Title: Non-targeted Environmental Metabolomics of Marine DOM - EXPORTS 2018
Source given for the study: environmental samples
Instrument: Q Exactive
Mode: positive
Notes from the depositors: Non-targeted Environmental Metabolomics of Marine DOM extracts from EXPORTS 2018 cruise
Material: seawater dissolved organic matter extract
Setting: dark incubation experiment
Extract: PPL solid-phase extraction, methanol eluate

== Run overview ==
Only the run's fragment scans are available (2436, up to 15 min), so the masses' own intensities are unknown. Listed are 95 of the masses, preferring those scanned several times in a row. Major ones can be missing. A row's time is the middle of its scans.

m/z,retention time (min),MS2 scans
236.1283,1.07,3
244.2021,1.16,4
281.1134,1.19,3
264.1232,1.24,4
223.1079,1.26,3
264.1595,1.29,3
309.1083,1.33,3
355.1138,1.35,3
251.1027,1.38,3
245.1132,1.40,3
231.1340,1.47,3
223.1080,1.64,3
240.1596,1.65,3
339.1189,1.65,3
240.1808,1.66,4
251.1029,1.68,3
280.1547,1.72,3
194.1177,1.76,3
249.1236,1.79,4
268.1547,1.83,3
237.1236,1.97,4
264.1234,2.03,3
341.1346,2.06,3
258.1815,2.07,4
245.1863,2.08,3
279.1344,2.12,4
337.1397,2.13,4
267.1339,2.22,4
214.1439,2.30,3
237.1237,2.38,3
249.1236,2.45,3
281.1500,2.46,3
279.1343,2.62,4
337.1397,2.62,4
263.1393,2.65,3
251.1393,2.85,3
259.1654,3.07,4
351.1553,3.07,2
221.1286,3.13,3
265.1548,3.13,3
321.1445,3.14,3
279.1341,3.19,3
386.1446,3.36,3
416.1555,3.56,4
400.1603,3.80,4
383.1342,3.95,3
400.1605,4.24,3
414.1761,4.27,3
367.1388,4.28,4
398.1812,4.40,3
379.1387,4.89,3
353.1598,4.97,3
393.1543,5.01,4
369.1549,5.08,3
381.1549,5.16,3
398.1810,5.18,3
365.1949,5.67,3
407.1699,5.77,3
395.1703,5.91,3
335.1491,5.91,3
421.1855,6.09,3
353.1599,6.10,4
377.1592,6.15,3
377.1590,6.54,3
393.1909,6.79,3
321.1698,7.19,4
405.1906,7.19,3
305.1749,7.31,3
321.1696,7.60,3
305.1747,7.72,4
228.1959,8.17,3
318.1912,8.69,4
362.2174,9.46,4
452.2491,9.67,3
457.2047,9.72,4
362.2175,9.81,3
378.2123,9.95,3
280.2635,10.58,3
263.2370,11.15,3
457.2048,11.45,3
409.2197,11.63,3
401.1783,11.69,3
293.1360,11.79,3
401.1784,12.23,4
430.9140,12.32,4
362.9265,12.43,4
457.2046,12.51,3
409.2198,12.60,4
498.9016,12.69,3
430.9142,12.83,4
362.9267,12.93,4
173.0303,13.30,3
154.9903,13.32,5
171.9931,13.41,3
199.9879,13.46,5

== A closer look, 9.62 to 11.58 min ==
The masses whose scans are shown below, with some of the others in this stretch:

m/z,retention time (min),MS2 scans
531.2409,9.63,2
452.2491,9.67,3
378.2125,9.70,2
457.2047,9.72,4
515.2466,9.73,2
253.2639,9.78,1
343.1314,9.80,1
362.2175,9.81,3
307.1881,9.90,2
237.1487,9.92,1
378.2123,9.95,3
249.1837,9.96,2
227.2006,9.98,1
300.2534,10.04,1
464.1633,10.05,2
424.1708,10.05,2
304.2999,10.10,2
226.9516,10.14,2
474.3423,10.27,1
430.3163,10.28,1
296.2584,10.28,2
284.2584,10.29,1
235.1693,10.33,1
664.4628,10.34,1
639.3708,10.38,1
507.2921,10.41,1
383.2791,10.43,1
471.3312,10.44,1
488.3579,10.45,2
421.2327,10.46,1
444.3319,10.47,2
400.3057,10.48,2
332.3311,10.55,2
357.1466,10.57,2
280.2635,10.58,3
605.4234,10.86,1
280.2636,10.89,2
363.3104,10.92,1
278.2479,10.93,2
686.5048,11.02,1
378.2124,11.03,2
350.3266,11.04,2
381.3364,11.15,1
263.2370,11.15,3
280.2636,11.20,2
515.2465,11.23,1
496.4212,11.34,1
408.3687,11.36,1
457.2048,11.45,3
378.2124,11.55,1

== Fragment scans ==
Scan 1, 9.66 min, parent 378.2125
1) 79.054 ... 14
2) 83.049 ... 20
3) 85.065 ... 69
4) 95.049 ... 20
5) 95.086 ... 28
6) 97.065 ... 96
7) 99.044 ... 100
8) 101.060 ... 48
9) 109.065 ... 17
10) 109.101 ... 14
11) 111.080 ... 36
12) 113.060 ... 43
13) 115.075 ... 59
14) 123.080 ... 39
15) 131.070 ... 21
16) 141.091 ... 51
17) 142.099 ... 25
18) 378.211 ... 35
Ion C17H32NO8+, likely [M+NH4]+ of C17H28O8; structure open.
Peaks: 79.054 C6H7+ | 83.049 C5H7O+ | 85.065 C5H9O+ | 95.049 C6H7O+ | 95.086 C7H11+ | 97.065 C6H9O+ | 99.044 C5H7O2+ | 101.060 C5H9O2+ | 109.065 C7H9O+ | 109.101 C8H13+ | 111.080 C7H11O+ | 113.060 C6H9O2+ | 115.075 C6H11O2+ | 131.070 C6H11O3+ | 141.091 C8H13O2+ | 378.211 precursor

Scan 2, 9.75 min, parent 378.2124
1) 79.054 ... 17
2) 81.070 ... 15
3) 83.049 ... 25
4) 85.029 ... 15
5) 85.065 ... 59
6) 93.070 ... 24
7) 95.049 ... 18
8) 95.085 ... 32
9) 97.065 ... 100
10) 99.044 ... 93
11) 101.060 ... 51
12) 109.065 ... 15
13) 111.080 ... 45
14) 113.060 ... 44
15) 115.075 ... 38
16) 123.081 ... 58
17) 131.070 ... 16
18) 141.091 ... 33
Composition C17H32NO8+; not identified further.
Chance of each structure for C17H28O8 [M+NH4]+: C(OCC(COCC1CO1)(COCC1CO1)COCC1CO1)C1CO1: 0.25 | something else: 0.75
Peaks: 79.054 C6H7+ | 81.070 C6H9+ | 83.049 C5H7O+ | 85.029 C4H5O2+ | 85.065 C5H9O+ | 93.070 C7H9+ | 95.049 C6H7O+ | 95.085 C7H11+ | 97.065 C6H9O+ | 99.044 C5H7O2+ | 101.060 C5H9O2+ | 109.065 C7H9O+ | 111.080 C7H11O+ | 113.060 C6H9O2+ | 115.075 C6H11O2+ | 131.070 C6H11O3+ | 141.091 C8H13O2+

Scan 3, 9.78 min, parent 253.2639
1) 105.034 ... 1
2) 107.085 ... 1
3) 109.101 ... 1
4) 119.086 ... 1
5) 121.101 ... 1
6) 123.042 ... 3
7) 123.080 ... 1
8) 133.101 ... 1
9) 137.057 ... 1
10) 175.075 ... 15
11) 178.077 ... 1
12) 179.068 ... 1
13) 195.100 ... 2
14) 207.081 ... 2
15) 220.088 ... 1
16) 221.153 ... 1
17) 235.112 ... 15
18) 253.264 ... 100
Low-mass fragments fit 109.101 C8H13+. No confident formula. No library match.

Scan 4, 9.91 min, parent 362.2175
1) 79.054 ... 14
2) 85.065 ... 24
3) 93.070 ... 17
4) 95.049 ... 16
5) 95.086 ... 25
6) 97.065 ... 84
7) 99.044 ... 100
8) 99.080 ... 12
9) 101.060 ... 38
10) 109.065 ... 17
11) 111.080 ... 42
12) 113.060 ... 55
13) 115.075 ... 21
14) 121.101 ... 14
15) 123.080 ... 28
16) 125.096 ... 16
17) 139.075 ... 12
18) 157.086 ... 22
Ion C17H32NO7+, likely [M+NH4]+ of C17H28O7; structure open.
Peaks: 79.054 C6H7+ | 85.065 C5H9O+ | 93.070 C7H9+ | 95.049 C6H7O+ | 95.086 C7H11+ | 97.065 C6H9O+ | 99.044 C5H7O2+ | 99.080 C6H11O+ | 101.060 C5H9O2+ | 109.065 C7H9O+ | 111.080 C7H11O+ | 113.060 C6H9O2+ | 115.075 C6H11O2+ | 121.101 C9H13+ | 125.096 C8H13O+ | 139.075 C8H11O2+ | 157.086 C8H13O3+

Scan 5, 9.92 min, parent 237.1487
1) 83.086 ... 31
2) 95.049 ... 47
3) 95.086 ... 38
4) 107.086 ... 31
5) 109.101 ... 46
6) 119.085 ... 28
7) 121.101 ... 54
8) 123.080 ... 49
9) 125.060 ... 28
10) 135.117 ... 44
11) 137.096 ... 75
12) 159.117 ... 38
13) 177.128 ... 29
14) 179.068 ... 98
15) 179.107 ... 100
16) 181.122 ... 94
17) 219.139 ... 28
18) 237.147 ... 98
Precursor loses H2O to 219.139, C2H4O2 to 177.128. Low-mass fragments fit 159.117 C12H15+, 137.096 C9H13O+, 135.117 C10H15+, 125.060 C7H9O2+, 121.101 C9H13+, 119.085 C9H11+, 109.101 C8H13+, 107.086 C8H11+, 95.086 C7H11+, 95.049 C6H7O+, 83.086 C6H11+. No confident formula. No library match.

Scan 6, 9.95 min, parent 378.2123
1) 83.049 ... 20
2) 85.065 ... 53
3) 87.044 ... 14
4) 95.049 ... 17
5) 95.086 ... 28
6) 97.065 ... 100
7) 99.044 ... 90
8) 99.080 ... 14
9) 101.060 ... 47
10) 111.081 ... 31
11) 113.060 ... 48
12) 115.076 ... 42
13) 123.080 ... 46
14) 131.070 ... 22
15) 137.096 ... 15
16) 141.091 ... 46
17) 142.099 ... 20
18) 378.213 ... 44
Composition C17H32NO8+; not identified further.
Chance of each structure for C17H28O8 [M+NH4]+: C(OCC(COCC1CO1)(COCC1CO1)COCC1CO1)C1CO1: 0.25 | something else: 0.75
Peaks: 83.049 C5H7O+ | 85.065 C5H9O+ | 87.044 C4H7O2+ | 95.049 C6H7O+ | 95.086 C7H11+ | 97.065 C6H9O+ | 99.044 C5H7O2+ | 99.080 C6H11O+ | 101.060 C5H9O2+ | 111.081 C7H11O+ | 113.060 C6H9O2+ | 115.076 C6H11O2+ | 131.070 C6H11O3+ | 137.096 C9H13O+ | 141.091 C8H13O2+ | 378.213 precursor

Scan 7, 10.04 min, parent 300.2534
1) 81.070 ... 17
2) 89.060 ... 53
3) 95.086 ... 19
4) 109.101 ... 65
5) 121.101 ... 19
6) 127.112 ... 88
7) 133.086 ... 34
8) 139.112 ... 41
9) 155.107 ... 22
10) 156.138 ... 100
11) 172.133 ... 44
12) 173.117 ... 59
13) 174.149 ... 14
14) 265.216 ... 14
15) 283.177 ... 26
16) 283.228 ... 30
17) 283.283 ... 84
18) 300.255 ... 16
Composition C17H34NO3+; not identified further.
Peaks: 81.070 C6H9+ | 95.086 C7H11+ | 109.101 C8H13+ | 121.101 C9H13+ | 127.112 C8H15O+ | 139.112 C9H15O+ | 155.107 C9H15O2+ | 156.138 C9H18NO+ | 172.133 C9H18NO2+ | 173.117 C9H17O3+ | 174.149 C9H20NO2+ | 265.216 C17H29O2+ loss of H2O + NH3 | 300.255 precursor

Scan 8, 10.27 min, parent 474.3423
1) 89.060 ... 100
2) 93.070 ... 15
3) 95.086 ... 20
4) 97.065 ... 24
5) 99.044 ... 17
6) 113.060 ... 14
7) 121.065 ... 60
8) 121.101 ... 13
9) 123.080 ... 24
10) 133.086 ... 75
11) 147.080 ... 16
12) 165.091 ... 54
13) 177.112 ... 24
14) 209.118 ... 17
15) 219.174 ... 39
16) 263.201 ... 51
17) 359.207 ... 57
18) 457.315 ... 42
Ion C25H48NO7+, likely [M+NH4]+ of C25H44O7; structure open.
Peaks: 93.070 C7H9+ | 95.086 C7H11+ | 97.065 C6H9O+ | 99.044 C5H7O2+ | 113.060 C6H9O2+ | 121.065 C8H9O+ | 121.101 C9H13+ | 147.080 C10H11O+ | 165.091 C10H13O2+ | 209.118 C12H17O3+ | 219.174 C15H23O+ | 359.207 C18H31O7+ | 457.315 C25H45O7+ loss of NH3

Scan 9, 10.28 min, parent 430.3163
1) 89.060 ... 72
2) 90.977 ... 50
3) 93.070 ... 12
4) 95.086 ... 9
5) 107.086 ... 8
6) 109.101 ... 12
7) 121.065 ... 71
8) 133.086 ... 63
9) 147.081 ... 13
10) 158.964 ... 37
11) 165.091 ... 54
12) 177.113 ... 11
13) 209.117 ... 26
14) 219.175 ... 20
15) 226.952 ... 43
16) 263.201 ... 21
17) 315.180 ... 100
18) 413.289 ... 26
Ion C23H44NO6+, likely [M+NH4]+ of C23H40O6; structure open.
Peaks: 93.070 C7H9+ | 95.086 C7H11+ | 107.086 C8H11+ | 109.101 C8H13+ | 121.065 C8H9O+ | 147.081 C10H11O+ | 165.091 C10H13O2+ | 209.117 C12H17O3+ | 219.175 C15H23O+ | 315.180 C16H27O6+ | 413.289 C23H41O6+ loss of NH3

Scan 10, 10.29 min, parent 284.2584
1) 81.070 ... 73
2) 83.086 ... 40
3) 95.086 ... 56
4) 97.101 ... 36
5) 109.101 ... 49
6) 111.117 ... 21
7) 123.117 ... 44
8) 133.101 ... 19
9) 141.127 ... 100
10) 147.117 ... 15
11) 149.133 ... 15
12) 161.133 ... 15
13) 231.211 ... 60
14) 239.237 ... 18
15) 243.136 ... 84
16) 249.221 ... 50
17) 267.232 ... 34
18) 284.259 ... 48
Composition C17H34NO2+; not identified further.
Peaks: 81.070 C6H9+ | 83.086 C6H11+ | 95.086 C7H11+ | 97.101 C7H13+ | 109.101 C8H13+ | 111.117 C8H15+ | 123.117 C9H15+ | 133.101 C10H13+ | 141.127 C9H17O+ | 147.117 C11H15+ | 149.133 C11H17+ | 231.211 C17H27+ loss of 2 H2O + NH3 | 239.237 C16H31O+ loss of CH3NO | 249.221 C17H29O+ loss of H2O + NH3 | 267.232 C17H31O2+ loss of NH3 | 284.259 precursor

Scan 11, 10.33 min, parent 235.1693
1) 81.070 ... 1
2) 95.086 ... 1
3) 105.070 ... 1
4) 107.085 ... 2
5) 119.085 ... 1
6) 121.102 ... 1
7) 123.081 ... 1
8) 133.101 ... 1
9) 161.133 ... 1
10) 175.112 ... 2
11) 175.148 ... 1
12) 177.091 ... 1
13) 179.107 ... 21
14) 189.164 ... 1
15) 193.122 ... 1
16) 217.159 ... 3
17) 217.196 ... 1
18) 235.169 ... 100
Ion C15H23O2+, likely [M+H]+ of C15H22O2; structure open.
Chance of each structure for C15H22O2 [M+H]+: Valerenic acid, CC(=CC1CCC(C)C2CCC(C)=C12)C(=O)O: 0.45 | 3,5-Di-tert-butylsalicylaldehyde, CC(C)(C)c1cc(C=O)c(O)c(C(C)(C)C)c1: 0.05 | 3,5-Ditert-butyl-4-hydroxybenzaldehyde, CC(C)(C)c1cc(C=O)cc(C(C)(C)C)c1O: 0.05 | something else: 0.45
Peaks: 81.070 C6H9+ | 95.086 C7H11+ | 105.070 C8H9+ | 107.085 C8H11+ | 119.085 C9H11+ | 121.102 C9H13+ | 133.101 C10H13+ | 161.133 C12H17+ loss of C3H6O2 | 175.112 C12H15O+ loss of C3H8O | 175.148 C13H19+ loss of C2H4O2 | 177.091 C11H13O2+ loss of C4H10 | 179.107 C11H15O2+ loss of C4H8 | 189.164 C14H21+ loss of CH2O2 | 193.122 C12H17O2+ loss of C3H6 | 217.159 C15H21O+ loss of H2O | 235.169 precursor

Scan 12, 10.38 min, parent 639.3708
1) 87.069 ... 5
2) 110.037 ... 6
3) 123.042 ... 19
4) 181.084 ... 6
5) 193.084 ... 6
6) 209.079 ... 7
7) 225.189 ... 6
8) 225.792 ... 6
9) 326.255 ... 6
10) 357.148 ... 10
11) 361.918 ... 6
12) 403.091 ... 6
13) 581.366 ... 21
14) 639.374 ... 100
Ion C32H56NaO11+, likely [M+Na]+ of C32H56O11; structure open. This ion alone may not settle the call.
Peaks: 110.037 C6H6O2+• | 123.042 C5H8NaO2+ | 181.084 C8H14NaO3+ | 193.084 C9H14NaO3+ | 209.079 C9H14NaO4+ | 581.366 C30H54NaO9+ loss of C2H2O2 | 639.374 precursor

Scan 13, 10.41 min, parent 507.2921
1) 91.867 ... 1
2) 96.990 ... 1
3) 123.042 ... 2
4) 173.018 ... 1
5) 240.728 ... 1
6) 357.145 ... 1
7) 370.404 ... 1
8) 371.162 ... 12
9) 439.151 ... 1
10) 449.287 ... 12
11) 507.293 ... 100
Ion C26H44NaO8+, likely [M+Na]+ of C26H44O8; structure open. This ion alone may not settle the call.
Peaks: 96.990 C2H2NaO3+ | 123.042 C5H8NaO2+ | 449.287 C24H42NaO6+ loss of C2H2O2 | 507.293 precursor

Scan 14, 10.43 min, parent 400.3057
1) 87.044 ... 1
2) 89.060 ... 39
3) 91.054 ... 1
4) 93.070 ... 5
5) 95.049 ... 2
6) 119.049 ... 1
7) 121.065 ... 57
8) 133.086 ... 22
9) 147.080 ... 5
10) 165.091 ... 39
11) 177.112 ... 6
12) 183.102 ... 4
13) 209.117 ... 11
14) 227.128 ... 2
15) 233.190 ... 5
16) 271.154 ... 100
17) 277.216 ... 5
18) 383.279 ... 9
[M+NH4]+ of C22H38O5, probably Triton X-45(n=4), CC(C)(C)CC(C)(C)c1ccc(OCCOCCOCCOCCO)cc1.
Chance of each structure for C22H38O5 [M+NH4]+: Triton X-45(n=4), CC(C)(C)CC(C)(C)c1ccc(OCCOCCOCCOCCO)cc1: 0.79 | something else: 0.21
Peaks: 93.070 C7H9+ | 121.065 C8H9O+ | 147.080 C10H11O+ | 165.091 C10H13O2+ | 209.117 C12H17O3+ | 271.154 C14H23O5+ | 383.279 C22H39O5+ loss of NH3

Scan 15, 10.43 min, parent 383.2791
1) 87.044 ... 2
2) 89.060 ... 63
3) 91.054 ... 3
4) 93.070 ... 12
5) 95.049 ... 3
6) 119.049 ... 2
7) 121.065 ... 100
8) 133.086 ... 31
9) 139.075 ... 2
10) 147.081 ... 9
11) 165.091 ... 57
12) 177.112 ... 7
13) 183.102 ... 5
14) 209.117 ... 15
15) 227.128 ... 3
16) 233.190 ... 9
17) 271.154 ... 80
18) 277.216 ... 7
Appears at about the same time as scan 14, and together they fit one molecule, C22H38O5, as [M+NH4]+ there and [M+H]+ here. That would make the ion C22H39O5+.
Peaks: 93.070 C7H9+ | 121.065 C8H9O+ | 147.081 C10H11O+ | 165.091 C10H13O2+ | 183.102 C10H15O3+ | 209.117 C12H17O3+ | 233.190 C16H25O+ | 271.154 C14H23O5+ | 277.216 C18H29O2+

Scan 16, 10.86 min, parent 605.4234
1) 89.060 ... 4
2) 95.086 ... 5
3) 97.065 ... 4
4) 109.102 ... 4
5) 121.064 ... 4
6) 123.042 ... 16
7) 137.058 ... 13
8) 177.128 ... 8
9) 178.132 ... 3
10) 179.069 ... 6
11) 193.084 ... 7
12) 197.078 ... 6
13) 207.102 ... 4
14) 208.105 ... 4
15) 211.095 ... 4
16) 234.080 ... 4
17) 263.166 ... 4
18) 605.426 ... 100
Tentatively Polidocanol, CCCCCCCCCCCCOCCOCCOCCOCCOCCOCCOCCOCCOCCO or a related isomer (C30H62O10, [M+Na]+). This ion alone may not settle the call.
Peaks: 89.060 C4H9O2+ | 95.086 C7H11+ | 97.065 C6H9O+ | 109.102 C8H13+ | 121.064 C8H9O+ | 177.128 C12H17O+ | 207.102 C12H15O3+ | 605.426 precursor

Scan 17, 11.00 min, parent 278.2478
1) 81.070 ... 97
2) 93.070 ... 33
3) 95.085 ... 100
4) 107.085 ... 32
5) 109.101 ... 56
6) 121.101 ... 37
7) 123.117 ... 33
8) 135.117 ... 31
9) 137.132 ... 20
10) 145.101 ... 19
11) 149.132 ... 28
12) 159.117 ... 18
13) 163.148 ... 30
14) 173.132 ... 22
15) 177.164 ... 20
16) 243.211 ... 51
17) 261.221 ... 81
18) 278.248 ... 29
Composition C18H32NO+; not identified further.
Peaks: 81.070 C6H9+ | 93.070 C7H9+ | 95.085 C7H11+ | 107.085 C8H11+ | 109.101 C8H13+ | 121.101 C9H13+ | 123.117 C9H15+ | 135.117 C10H15+ | 137.132 C10H17+ | 145.101 C11H13+ | 149.132 C11H17+ | 163.148 C12H19+ | 177.164 C13H21+ | 243.211 C18H27+ loss of H2O + NH3 | 261.221 C18H29O+ loss of NH3 | 278.248 precursor

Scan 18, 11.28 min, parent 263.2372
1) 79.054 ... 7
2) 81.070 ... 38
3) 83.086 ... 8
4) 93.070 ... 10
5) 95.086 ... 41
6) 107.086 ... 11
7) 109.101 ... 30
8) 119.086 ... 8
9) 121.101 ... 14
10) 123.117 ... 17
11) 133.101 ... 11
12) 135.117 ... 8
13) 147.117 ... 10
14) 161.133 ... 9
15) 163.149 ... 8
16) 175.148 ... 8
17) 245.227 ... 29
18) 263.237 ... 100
Composition C18H31O+; not identified further.
Peaks: 79.054 C6H7+ | 81.070 C6H9+ | 83.086 C6H11+ | 93.070 C7H9+ | 95.086 C7H11+ | 107.086 C8H11+ | 109.101 C8H13+ | 119.086 C9H11+ | 121.101 C9H13+ | 123.117 C9H15+ | 133.101 C10H13+ | 135.117 C10H15+ | 147.117 C11H15+ | 161.133 C12H17+ | 163.149 C12H19+ | 175.148 C13H19+ loss of C5H12O | 245.227 C18H29+ loss of H2O | 263.237 precursor

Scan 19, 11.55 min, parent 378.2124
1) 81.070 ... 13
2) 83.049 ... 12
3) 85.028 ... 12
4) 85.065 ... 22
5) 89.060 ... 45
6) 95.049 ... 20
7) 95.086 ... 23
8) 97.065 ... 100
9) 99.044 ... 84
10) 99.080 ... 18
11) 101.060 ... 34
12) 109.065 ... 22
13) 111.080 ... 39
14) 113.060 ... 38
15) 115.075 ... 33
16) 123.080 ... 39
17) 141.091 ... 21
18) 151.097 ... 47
Tentative composition C17H32NO8+.
Peaks: 81.070 C6H9+ | 83.049 C5H7O+ | 85.028 C4H5O2+ | 85.065 C5H9O+ | 89.060 C4H9O2+ | 95.049 C6H7O+ | 95.086 C7H11+ | 97.065 C6H9O+ | 99.044 C5H7O2+ | 99.080 C6H11O+ | 101.060 C5H9O2+ | 109.065 C7H9O+ | 111.080 C7H11O+ | 113.060 C6H9O2+ | 115.075 C6H11O2+ | 141.091 C8H13O2+ | 151.097 C6H15O4+

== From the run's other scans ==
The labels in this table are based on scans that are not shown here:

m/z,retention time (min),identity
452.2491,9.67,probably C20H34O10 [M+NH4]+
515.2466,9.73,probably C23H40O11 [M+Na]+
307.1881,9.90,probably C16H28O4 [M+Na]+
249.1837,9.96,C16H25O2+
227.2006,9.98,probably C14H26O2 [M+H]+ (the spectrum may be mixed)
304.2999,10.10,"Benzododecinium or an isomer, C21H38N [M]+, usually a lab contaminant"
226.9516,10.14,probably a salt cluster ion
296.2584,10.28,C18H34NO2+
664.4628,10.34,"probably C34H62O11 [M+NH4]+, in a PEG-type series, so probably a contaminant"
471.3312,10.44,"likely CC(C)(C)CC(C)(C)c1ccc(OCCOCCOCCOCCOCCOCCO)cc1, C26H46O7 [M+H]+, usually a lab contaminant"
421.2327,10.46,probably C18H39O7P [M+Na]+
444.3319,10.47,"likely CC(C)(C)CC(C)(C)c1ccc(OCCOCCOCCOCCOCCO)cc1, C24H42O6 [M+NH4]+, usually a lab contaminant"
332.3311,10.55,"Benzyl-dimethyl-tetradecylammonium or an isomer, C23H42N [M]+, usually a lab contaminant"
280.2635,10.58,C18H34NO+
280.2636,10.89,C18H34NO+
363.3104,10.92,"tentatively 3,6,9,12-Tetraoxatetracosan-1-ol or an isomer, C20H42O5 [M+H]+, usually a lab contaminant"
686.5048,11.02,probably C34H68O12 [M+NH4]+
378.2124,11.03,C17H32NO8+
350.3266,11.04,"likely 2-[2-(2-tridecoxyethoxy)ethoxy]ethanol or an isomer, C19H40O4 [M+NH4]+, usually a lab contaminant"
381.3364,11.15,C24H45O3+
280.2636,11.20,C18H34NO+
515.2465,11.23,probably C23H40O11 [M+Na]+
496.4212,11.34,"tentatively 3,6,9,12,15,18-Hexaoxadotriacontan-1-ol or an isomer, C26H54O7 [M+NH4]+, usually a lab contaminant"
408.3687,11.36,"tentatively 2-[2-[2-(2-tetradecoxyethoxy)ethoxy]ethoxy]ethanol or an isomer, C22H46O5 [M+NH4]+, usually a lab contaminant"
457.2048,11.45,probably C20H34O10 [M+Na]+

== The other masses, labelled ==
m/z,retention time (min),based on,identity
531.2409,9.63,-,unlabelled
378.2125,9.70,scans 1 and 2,probably C17H28O8 [M+NH4]+
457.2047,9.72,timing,probably [M+Na]+ of the molecule that gives 452.2491 (C20H34O10)
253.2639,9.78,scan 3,unlabelled
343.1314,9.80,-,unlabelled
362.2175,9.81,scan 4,probably C17H28O7 [M+NH4]+
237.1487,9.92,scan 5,unlabelled
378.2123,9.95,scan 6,C17H32NO8+
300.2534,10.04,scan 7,C17H34NO3+
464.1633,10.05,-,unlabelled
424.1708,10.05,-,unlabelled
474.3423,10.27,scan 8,probably C25H44O7 [M+NH4]+
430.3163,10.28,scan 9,probably C23H40O6 [M+NH4]+
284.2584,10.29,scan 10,C17H34NO2+
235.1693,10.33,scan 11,probably C15H22O2 [M+H]+
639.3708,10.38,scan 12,probably C32H56O11 [M+Na]+
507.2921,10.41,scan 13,probably C26H44O8 [M+Na]+
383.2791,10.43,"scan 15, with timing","probably [M+H]+ of the molecule that gives 400.3057 (likely Triton X-45(n=4)), usually a lab contaminant"
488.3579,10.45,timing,"probably [M+NH4]+ of the molecule that gives 471.3312 (C26H46O7), usually a lab contaminant"
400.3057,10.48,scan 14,"likely Triton X-45(n=4), C22H38O5 [M+NH4]+, usually a lab contaminant"
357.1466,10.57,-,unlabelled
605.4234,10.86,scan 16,"tentatively Polidocanol or an isomer, C30H62O10 [M+Na]+, usually a lab contaminant"
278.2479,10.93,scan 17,C18H32NO+
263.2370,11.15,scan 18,C18H31O+
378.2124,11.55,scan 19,tentatively C17H32NO8+

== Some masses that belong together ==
- At 9.67 min, 2 masses probably come from one molecule, C20H34O10: 452.2491 [M+NH4]+ and 457.2047 [M+Na]+.
- At 10.44 min, 2 masses probably come from one molecule, likely CC(C)(C)CC(C)(C)c1ccc(OCCOCCOCCOCCOCCOCCO)cc1 (C26H46O7), usually a lab contaminant: 471.3312 [M+H]+ and 488.3579 [M+NH4]+.
- At 10.48 min, 2 masses probably come from one molecule, likely Triton X-45(n=4) (C22H38O5), usually a lab contaminant: 400.3057 [M+NH4]+ and 383.2791 [M+H]+.